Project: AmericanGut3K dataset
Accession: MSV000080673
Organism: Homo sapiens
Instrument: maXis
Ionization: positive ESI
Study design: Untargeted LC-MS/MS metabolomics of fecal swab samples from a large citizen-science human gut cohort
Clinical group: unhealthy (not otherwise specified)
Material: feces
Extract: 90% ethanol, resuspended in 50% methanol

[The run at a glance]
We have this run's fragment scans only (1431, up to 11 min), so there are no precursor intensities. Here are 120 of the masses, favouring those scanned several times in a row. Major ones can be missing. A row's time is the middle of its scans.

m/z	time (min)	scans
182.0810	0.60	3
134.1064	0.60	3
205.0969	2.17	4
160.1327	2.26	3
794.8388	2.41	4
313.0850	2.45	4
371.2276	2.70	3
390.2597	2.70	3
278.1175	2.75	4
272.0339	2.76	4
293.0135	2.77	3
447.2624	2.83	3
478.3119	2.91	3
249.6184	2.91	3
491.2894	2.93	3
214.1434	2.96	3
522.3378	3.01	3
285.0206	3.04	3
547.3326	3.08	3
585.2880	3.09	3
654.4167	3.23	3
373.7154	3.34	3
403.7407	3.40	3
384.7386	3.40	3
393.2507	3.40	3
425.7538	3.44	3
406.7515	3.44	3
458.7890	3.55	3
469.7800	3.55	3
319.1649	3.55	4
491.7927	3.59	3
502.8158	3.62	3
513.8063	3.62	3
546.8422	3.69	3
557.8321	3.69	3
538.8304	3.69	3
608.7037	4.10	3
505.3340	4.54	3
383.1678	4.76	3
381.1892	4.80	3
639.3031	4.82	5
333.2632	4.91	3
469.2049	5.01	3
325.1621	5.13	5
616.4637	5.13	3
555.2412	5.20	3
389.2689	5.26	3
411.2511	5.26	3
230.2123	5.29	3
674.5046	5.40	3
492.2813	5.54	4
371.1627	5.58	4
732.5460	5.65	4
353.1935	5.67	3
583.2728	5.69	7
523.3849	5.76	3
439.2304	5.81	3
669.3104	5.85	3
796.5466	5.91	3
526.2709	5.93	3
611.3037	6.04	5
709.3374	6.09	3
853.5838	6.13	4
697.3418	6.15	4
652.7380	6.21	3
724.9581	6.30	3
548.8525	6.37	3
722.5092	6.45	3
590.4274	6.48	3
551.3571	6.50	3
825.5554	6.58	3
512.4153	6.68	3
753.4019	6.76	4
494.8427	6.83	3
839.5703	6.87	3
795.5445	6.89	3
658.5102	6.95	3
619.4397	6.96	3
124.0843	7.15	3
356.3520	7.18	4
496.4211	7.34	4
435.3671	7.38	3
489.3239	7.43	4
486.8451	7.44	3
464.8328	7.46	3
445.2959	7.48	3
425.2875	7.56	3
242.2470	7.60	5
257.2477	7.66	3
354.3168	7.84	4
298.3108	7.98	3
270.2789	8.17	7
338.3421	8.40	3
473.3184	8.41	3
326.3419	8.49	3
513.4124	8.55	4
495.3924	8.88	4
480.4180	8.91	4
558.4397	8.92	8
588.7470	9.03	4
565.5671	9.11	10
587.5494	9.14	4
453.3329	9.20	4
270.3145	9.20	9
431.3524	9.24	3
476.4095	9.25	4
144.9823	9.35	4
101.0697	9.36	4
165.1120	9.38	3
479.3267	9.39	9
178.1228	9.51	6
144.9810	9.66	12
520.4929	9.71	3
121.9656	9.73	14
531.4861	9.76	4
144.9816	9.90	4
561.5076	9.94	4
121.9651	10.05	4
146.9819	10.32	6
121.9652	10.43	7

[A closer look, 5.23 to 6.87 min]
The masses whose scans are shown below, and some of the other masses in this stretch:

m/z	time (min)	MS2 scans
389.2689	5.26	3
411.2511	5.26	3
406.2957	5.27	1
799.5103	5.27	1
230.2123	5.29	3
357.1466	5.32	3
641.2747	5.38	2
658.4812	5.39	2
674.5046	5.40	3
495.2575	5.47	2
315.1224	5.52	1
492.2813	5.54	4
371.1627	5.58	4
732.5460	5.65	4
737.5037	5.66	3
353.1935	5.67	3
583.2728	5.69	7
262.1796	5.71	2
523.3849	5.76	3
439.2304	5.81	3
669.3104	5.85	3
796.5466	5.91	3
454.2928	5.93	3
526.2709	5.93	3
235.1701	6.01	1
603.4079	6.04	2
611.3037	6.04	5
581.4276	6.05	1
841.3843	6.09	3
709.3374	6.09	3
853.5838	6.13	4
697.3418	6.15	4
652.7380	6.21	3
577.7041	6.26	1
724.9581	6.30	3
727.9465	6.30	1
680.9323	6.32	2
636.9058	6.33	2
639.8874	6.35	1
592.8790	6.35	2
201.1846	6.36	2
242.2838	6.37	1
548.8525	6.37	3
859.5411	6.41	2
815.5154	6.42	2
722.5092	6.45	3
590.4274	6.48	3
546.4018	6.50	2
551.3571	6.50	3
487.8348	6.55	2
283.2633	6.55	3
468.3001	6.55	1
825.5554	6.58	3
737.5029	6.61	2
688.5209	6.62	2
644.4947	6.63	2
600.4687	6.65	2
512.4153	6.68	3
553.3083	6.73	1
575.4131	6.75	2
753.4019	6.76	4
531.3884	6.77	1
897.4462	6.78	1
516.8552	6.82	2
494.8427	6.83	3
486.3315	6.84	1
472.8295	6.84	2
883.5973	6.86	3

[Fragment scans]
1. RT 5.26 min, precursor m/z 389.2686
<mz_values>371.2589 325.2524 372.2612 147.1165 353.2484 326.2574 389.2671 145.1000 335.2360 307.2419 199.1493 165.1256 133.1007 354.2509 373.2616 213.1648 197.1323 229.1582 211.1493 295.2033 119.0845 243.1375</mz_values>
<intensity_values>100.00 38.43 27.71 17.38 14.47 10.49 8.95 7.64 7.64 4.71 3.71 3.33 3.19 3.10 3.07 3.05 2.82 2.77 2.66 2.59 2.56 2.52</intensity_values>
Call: Composition C24H37O4+; not identified further. Confidence 1.00. Class: Steroids and steroid derivatives.
Annotated peaks:
- 145.1000 C11H13+
- 147.1165 C11H15+
- 307.2419 C23H31+
- 325.2524 C23H33O+ (loss of CH2O2 + H2O)
- 335.2360 C24H31O+ (loss of 3 H2O)
- 353.2484 C24H33O2+ (loss of 2 H2O)
- 371.2589 C24H35O3+ (loss of H2O)
- 389.2671 C24H37O4+ precursor

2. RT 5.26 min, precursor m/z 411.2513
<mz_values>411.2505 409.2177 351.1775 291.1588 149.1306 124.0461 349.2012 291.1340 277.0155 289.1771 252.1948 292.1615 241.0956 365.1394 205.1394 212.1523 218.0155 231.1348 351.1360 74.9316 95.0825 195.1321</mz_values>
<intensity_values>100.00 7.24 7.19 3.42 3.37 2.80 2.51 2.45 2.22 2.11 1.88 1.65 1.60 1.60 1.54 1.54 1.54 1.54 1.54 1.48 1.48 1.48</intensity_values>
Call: Ion formula probably C24H36NaO4+. A better scan would help confirm this.

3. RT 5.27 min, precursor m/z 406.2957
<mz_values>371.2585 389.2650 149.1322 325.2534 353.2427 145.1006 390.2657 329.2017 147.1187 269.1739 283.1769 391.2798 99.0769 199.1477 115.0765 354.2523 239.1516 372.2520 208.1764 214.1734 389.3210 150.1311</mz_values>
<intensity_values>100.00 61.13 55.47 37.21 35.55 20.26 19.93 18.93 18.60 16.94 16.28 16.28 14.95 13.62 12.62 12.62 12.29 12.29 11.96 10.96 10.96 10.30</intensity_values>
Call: Tentatively 3,12-Diketocholanic acid, CC(CCC(=O)O)C1CCC2C3CCC4CC(=O)CCC4(C)C3CC(=O)C12C (C24H36O4, [M+NH4]+). Confidence 0.58. Class: Steroids and steroid derivatives.
Annotated peaks:
- 145.1006 C11H13+
- 149.1322 C11H17+
- 199.1477 C15H19+
- 239.1516 C13H21NO3+•
- 269.1739 C15H25O4+ (loss of C9H15N)
- 283.1769 C15H25NO4+•
- 325.2534 C23H33O+
- 354.2523 C24H34O2+•
- 371.2585 C24H35O3+ (loss of H2O + NH3)
- 372.2520 C23H34NO3+
Ranked candidates for C24H36O4 [M+NH4]+:
- 58% 3,12-Diketocholanic acid, CC(CCC(=O)O)C1CCC2C3CCC4CC(=O)CCC4(C)C3CC(=O)C12C
- 5% 7,12-Dioxo-5beta-cholan-24-oic acid, CC(CCC(=O)O)C1CCC2C3C(=O)CC4CCCCC4(C)C3CC(=O)C12C
- 4% 3,7-Diketocholanic acid, CC(CCC(=O)O)C1CCC2C3C(=O)CC4CC(=O)CCC4(C)C3CCC12C
- 33% not listed

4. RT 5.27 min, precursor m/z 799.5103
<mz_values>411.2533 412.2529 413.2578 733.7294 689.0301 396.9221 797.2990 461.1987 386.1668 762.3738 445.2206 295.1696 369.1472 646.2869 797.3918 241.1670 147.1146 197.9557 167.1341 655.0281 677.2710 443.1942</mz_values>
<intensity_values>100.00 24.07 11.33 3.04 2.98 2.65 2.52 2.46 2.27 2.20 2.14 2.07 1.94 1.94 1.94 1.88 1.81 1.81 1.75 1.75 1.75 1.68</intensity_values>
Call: Appears at about the same time as scan 3, and together they fit one molecule, C24H36O4, as [M+NH4]+ there and [2M+Na]+ here. So this ion is probably C48H72NaO8+.
Annotated peaks:
- 411.2533 C26H35O4+

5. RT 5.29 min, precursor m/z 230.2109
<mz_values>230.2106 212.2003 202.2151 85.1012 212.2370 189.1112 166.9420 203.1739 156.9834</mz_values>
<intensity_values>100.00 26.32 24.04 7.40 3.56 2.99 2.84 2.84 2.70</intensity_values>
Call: Likely formula C13H27NO2 ([M+H]+, ion C13H28NO2+). Confidence 0.93.
Annotated peaks:
- 85.1012 C6H13+ (loss of C7H15NO2)
- 202.2151 C12H28NO+ (loss of CO)
- 212.2003 C13H26NO+ (loss of H2O)
- 230.2106 C13H28NO2+ precursor

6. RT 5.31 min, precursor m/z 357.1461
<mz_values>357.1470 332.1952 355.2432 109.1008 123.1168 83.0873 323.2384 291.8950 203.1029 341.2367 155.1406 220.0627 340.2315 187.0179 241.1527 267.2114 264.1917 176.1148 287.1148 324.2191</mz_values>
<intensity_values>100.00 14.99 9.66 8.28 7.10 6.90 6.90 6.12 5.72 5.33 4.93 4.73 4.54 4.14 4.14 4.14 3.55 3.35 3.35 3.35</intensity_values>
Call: Fragments with one fitting formula: 123.1168 C9H15+, 109.1008 C8H13+.

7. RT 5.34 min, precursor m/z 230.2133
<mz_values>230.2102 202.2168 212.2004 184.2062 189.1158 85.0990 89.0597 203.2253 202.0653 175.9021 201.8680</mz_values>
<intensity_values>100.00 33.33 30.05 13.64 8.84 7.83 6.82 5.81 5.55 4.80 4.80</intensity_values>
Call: Likely formula C13H27NO2 ([M+H]+, ion C13H28NO2+). Confidence 0.94.
Annotated peaks:
- 184.2062 C12H26N+ (loss of CH2O2)
- 202.2168 C12H28NO+ (loss of CO)
- 212.2004 C13H26NO+ (loss of H2O)
- 230.2102 C13H28NO2+ precursor

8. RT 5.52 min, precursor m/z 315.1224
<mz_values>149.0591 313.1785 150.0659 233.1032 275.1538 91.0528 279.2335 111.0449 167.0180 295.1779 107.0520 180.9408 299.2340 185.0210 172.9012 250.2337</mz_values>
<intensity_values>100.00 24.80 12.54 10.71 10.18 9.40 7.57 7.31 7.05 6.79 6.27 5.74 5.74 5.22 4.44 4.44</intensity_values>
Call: Likely formula C18H18O5 ([M+H]+, ion C18H19O5+). Confidence 0.72.
Annotated peaks:
- 149.0591 C9H9O2+ (loss of C9H10O3)

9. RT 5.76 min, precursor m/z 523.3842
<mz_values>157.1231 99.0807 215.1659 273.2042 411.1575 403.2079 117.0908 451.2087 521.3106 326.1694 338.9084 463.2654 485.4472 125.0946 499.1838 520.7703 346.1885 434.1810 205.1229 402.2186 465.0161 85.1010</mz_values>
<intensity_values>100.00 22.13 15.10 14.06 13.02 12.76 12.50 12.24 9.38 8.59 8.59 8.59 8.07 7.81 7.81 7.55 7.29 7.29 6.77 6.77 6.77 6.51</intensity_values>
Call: Composition C27H55O9+; not identified further.

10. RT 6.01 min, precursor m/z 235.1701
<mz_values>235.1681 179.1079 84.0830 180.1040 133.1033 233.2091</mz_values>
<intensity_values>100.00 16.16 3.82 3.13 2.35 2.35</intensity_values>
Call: Composition C15H23O2+; not identified further. A better scan would help confirm this.

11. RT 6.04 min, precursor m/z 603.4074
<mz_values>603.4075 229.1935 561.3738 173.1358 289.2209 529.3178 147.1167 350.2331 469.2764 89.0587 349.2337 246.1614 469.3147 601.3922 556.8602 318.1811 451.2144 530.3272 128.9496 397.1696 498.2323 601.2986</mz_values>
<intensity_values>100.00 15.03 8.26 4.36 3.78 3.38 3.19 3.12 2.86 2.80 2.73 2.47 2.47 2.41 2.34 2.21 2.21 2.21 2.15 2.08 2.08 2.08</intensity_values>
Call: Fragments with one fitting formula: 147.1167 C11H15+, 89.0587 C4H9O2+.

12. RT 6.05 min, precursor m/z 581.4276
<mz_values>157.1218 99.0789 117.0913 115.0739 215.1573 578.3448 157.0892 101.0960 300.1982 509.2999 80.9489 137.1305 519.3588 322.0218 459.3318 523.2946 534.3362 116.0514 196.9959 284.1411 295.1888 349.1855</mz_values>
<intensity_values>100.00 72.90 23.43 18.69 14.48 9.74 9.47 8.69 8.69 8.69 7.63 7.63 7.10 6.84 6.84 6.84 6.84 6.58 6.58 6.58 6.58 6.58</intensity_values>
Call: Likely formula C30H60O10 ([M+H]+, ion C30H61O10+). Confidence 0.76. Class: Organooxygen compounds. A better scan would help confirm this.
Annotated peaks:
- 101.0960 C6H13O+
- 117.0913 C6H13O2+
- 157.1218 C9H17O2+
- 295.1888 C17H27O4+
Ranked candidates:
- 10% C=CCOCC(C)OCC(C)OCC(C)OCC(C)OCC(C)OCC(C)OCC(C)OCC(C)OCC(C)O as [M+H]+ (in silico)
- 3% C=CCOC(C)COC(C)COC(C)COC(C)COC(C)COC(C)COC(C)COC(C)COC(C)CO as [M+H]+ (in silico)
- 3% PPG (10), CC(O)COC(C)COC(C)COC(C)COC(C)COC(C)COC(C)COC(C)COC(C)COC(C)CO as [M+H-H2O]+
- 84% not listed

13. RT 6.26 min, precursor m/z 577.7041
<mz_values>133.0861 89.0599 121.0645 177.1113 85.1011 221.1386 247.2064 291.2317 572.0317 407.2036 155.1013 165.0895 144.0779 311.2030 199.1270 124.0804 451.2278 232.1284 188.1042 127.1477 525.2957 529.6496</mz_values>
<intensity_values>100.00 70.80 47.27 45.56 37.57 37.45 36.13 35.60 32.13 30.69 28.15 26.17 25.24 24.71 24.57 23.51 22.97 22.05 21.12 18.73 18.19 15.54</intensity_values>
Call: Fragments with one fitting formula: 127.1477 C9H19+, 89.0599 C4H9O2+, 85.1011 C6H13+.

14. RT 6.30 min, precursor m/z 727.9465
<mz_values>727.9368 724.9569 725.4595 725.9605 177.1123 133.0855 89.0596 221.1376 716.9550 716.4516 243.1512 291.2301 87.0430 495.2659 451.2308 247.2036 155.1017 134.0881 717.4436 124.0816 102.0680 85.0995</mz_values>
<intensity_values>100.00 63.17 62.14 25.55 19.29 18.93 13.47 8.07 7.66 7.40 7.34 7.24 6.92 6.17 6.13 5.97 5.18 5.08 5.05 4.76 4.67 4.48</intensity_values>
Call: Fragments with one fitting formula: 89.0596 C4H9O2+, 87.0430 C4H7O2+.

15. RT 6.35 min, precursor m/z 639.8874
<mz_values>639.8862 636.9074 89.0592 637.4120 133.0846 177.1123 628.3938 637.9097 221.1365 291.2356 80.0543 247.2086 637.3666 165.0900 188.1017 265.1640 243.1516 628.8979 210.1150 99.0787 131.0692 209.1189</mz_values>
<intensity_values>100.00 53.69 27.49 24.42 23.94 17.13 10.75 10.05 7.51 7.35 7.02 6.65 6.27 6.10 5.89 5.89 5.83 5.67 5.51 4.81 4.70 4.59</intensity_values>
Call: Fragments with one fitting formula: 89.0592 C4H9O2+.

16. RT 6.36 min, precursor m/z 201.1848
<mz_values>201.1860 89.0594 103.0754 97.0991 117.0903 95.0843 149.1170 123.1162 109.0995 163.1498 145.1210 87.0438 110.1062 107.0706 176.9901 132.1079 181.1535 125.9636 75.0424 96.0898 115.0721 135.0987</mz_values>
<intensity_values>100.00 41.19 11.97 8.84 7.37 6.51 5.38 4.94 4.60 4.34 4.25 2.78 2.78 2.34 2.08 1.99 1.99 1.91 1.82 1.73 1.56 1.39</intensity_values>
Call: Likely formula C12H24O2 ([M+H]+, ion C12H25O2+). Confidence 0.87.
Annotated peaks:
- 87.0438 C4H7O2+ (loss of C8H18)
- 95.0843 C7H11+
- 103.0754 C5H11O2+ (loss of C7H14)
- 117.0903 C6H13O2+ (loss of C6H12)
- 123.1162 C9H15+
- 145.1210 C8H17O2+ (loss of C4H8)
- 201.1860 C12H25O2+ precursor
Ranked candidates for C12H24O2 [M+H]+:
- 32% Decyl acetate, CCCCCCCCCCOC(C)=O
- 18% Dodecanoic acid, CCCCCCCCCCCC(=O)O
- 9% Octyl butyrate, CCCCCCCCOC(=O)CCC
- 41% not listed

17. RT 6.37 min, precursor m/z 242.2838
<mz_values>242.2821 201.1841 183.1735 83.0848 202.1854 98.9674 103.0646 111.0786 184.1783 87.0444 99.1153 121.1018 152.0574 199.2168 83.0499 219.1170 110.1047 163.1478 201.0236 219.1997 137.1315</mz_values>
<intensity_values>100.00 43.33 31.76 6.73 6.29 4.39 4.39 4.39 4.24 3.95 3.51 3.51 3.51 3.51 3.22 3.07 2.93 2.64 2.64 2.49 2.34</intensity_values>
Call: Ion formula probably C16H36N+.

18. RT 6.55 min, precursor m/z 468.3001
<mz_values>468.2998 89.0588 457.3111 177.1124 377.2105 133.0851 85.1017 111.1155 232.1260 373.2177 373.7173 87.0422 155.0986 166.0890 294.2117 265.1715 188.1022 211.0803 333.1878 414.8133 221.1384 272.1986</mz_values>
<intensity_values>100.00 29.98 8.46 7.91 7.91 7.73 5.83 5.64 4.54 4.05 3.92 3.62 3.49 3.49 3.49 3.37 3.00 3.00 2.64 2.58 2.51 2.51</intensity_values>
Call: Fragments with one fitting formula: 89.0588 C4H9O2+, 85.1017 C6H13+.

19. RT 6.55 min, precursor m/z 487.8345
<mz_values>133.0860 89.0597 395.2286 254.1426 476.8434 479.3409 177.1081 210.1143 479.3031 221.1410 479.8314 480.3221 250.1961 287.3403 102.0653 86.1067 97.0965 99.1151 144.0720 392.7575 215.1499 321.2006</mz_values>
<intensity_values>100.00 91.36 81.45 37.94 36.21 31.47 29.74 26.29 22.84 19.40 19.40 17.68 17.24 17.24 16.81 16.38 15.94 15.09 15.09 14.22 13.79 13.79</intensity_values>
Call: Fragments with one fitting formula: 102.0653 C3H8N3O+, 89.0597 C4H9O2+.

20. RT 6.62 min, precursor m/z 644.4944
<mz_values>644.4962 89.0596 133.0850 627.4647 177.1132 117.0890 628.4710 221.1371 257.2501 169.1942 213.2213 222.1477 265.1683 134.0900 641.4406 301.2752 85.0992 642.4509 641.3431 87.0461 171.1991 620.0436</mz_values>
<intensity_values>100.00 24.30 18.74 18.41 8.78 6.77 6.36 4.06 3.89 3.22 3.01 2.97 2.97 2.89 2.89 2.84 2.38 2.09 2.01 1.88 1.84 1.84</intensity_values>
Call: Likely formula C32H66O11 ([M+NH4]+, ion C32H70NO11+). Confidence 0.94.
Annotated peaks:
- 89.0596 C4H9O2+
- 169.1942 C12H25+
- 213.2213 C14H29O+
- 222.1477 C13H20NO2+
- 265.1683 C15H23NO3+•
- 301.2752 C21H35N+•
- 627.4647 C32H67O11+ (loss of NH3)
- 644.4962 C32H70NO11+ precursor
Ranked candidates for C32H66O11 [M+NH4]+:
- 51% CCCCCCCCCCCCOCCOCCOCCOCCOCCOCCOCCOCCOCCOCCO
- 49% not listed

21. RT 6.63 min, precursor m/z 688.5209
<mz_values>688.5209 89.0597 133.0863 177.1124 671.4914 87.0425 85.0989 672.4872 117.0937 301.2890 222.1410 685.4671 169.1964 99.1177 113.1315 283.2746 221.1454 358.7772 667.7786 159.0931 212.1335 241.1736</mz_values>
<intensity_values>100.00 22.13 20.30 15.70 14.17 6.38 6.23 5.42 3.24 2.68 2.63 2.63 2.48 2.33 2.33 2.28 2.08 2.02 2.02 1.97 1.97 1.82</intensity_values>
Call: Composition C34H74NO12+; not identified further. Confidence 0.95. Class: Organooxygen compounds.
Annotated peaks:
- 89.0597 C4H9O2+
- 113.1315 C8H17+
- 222.1410 C17H18+•
- 301.2890 C22H37+
- 671.4914 C34H71O12+ (loss of NH3)
- 672.4872 C33H70NO12+ (loss of CH4)
- 688.5209 C34H74NO12+ precursor

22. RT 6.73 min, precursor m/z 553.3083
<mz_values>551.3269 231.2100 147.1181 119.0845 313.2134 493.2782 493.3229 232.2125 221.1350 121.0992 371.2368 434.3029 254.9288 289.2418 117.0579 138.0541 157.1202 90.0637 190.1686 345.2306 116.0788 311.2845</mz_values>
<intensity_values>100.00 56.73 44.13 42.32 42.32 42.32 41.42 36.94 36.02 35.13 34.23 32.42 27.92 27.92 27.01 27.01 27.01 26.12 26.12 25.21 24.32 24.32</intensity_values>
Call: Fragments with one fitting formula: 119.0845 C9H11+.

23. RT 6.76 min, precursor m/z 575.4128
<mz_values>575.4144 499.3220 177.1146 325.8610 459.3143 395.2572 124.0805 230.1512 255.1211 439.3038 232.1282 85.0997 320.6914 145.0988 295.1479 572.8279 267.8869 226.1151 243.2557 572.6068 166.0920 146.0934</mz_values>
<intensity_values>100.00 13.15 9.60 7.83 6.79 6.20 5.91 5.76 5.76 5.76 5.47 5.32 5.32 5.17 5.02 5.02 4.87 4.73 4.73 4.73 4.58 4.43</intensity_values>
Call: Composition C29H60NaO9+; not identified further. This ion alone may not settle the call.

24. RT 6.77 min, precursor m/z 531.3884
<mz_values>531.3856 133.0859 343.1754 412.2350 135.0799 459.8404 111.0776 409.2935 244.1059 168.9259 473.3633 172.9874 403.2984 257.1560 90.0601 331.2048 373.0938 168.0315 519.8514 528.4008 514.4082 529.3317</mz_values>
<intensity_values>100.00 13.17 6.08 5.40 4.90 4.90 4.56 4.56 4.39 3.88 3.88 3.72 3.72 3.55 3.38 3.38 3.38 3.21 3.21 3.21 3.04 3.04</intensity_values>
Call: Ion formula probably C27H56NaO8+. This ion alone may not settle the call.

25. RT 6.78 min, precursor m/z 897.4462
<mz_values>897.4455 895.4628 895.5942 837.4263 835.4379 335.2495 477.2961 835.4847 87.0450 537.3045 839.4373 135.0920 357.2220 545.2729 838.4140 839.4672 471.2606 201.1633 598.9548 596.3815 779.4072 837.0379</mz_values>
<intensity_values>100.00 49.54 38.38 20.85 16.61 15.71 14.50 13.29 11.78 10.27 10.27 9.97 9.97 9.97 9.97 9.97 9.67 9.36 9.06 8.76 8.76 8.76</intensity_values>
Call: Ion formula probably C43H70NaO18+. A better scan would help confirm this.

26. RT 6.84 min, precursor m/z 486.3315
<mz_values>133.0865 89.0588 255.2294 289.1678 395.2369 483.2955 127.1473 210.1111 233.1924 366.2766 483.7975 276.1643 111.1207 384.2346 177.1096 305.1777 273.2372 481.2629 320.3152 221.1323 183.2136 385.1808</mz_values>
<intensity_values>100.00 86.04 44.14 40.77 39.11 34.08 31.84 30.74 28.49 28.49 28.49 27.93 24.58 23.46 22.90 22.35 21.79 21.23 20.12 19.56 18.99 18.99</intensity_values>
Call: Fragments with one fitting formula: 127.1473 C9H19+, 89.0588 C4H9O2+.

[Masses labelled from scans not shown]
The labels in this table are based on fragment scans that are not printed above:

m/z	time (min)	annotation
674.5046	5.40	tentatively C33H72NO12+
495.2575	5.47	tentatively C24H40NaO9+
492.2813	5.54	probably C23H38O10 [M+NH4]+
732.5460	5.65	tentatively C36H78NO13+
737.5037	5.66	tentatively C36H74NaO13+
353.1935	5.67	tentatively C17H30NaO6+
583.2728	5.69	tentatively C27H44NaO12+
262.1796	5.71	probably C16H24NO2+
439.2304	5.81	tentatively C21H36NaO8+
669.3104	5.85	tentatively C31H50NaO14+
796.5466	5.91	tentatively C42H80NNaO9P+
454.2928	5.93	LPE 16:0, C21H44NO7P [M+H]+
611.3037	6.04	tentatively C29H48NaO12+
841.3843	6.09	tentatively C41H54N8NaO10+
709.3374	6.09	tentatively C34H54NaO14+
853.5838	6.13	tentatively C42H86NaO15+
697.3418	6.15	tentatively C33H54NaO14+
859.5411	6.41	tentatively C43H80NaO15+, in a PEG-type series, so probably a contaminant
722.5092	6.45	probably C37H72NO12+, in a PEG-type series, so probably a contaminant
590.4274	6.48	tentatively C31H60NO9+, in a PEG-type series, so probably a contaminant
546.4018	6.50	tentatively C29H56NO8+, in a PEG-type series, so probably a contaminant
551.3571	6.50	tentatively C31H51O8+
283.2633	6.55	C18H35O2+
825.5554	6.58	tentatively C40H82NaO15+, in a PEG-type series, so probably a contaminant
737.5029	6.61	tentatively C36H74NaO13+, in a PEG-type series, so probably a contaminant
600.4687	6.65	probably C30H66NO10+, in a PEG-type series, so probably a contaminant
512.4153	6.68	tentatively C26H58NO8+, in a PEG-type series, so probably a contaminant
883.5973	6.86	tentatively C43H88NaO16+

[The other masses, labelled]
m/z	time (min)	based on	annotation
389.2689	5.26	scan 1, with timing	probably [M+H]+ of the molecule that gives 406.2957 (tentatively 3,12-Diketocholanic acid)
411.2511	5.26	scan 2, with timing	probably [M+Na]+ of the molecule that gives 406.2957 (tentatively 3,12-Diketocholanic acid)
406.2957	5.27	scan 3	tentatively 3,12-Diketocholanic acid, C24H36O4 [M+NH4]+
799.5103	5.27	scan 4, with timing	probably [2M+Na]+ of the molecule that gives 406.2957 (tentatively 3,12-Diketocholanic acid)
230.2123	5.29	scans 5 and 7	probably C13H27NO2 [M+H]+
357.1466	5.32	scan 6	not assigned
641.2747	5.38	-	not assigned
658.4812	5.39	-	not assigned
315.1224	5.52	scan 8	probably C18H18O5 [M+H]+
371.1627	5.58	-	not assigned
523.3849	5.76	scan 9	probably C27H55O9+
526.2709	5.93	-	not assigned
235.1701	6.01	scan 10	probably C15H23O2+
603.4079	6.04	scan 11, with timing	probably [M+Na]+ of the molecule that gives 581.4276 (C30H60O10)
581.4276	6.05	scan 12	probably C30H60O10 [M+H]+
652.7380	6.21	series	probably an ethoxylated polymer, one of a series 44.026 Da apart in neutral mass
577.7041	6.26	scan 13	not assigned
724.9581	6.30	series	probably an ethoxylated polymer, one of a series 44.026 Da apart in neutral mass
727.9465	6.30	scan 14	not assigned
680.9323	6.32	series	probably an ethoxylated polymer, one of a series 44.026 Da apart in neutral mass
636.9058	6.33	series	probably an ethoxylated polymer, one of a series 44.026 Da apart in neutral mass
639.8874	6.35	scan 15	not assigned
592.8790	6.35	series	probably an ethoxylated polymer, one of a series 44.026 Da apart in neutral mass
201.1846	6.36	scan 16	probably C12H24O2 [M+H]+
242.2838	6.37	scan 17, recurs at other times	tentatively C16H36N+ (perhaps background, or a peak's tail)
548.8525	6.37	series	probably an ethoxylated polymer, one of a series 44.026 Da apart in neutral mass
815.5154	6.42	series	probably an ethoxylated polymer, one of a series 44.026 Da apart in neutral mass
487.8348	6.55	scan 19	not assigned
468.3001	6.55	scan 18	not assigned
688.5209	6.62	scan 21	C34H74NO12+, in a PEG-type series, so probably a contaminant
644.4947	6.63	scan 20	probably C32H66O11 [M+NH4]+, in a PEG-type series, so probably a contaminant
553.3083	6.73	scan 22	not assigned
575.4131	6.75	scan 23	probably C29H60NaO9+
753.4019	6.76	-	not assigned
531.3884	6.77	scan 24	tentatively C27H56NaO8+
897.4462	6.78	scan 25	tentatively C43H70NaO18+
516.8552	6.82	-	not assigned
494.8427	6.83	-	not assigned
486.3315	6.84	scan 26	not assigned
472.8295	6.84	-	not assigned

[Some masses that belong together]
- At 5.27 min, 4 masses probably come from one molecule, tentatively 3,12-Diketocholanic acid (C24H36O4): 406.2957 [M+NH4]+, 389.2689 [M+H]+, 411.2511 [M+Na]+ and 799.5103 [2M+Na]+.
- At 6.05 min, 2 masses probably come from one molecule, C30H60O10: 581.4276 [M+H]+ and 603.4079 [M+Na]+.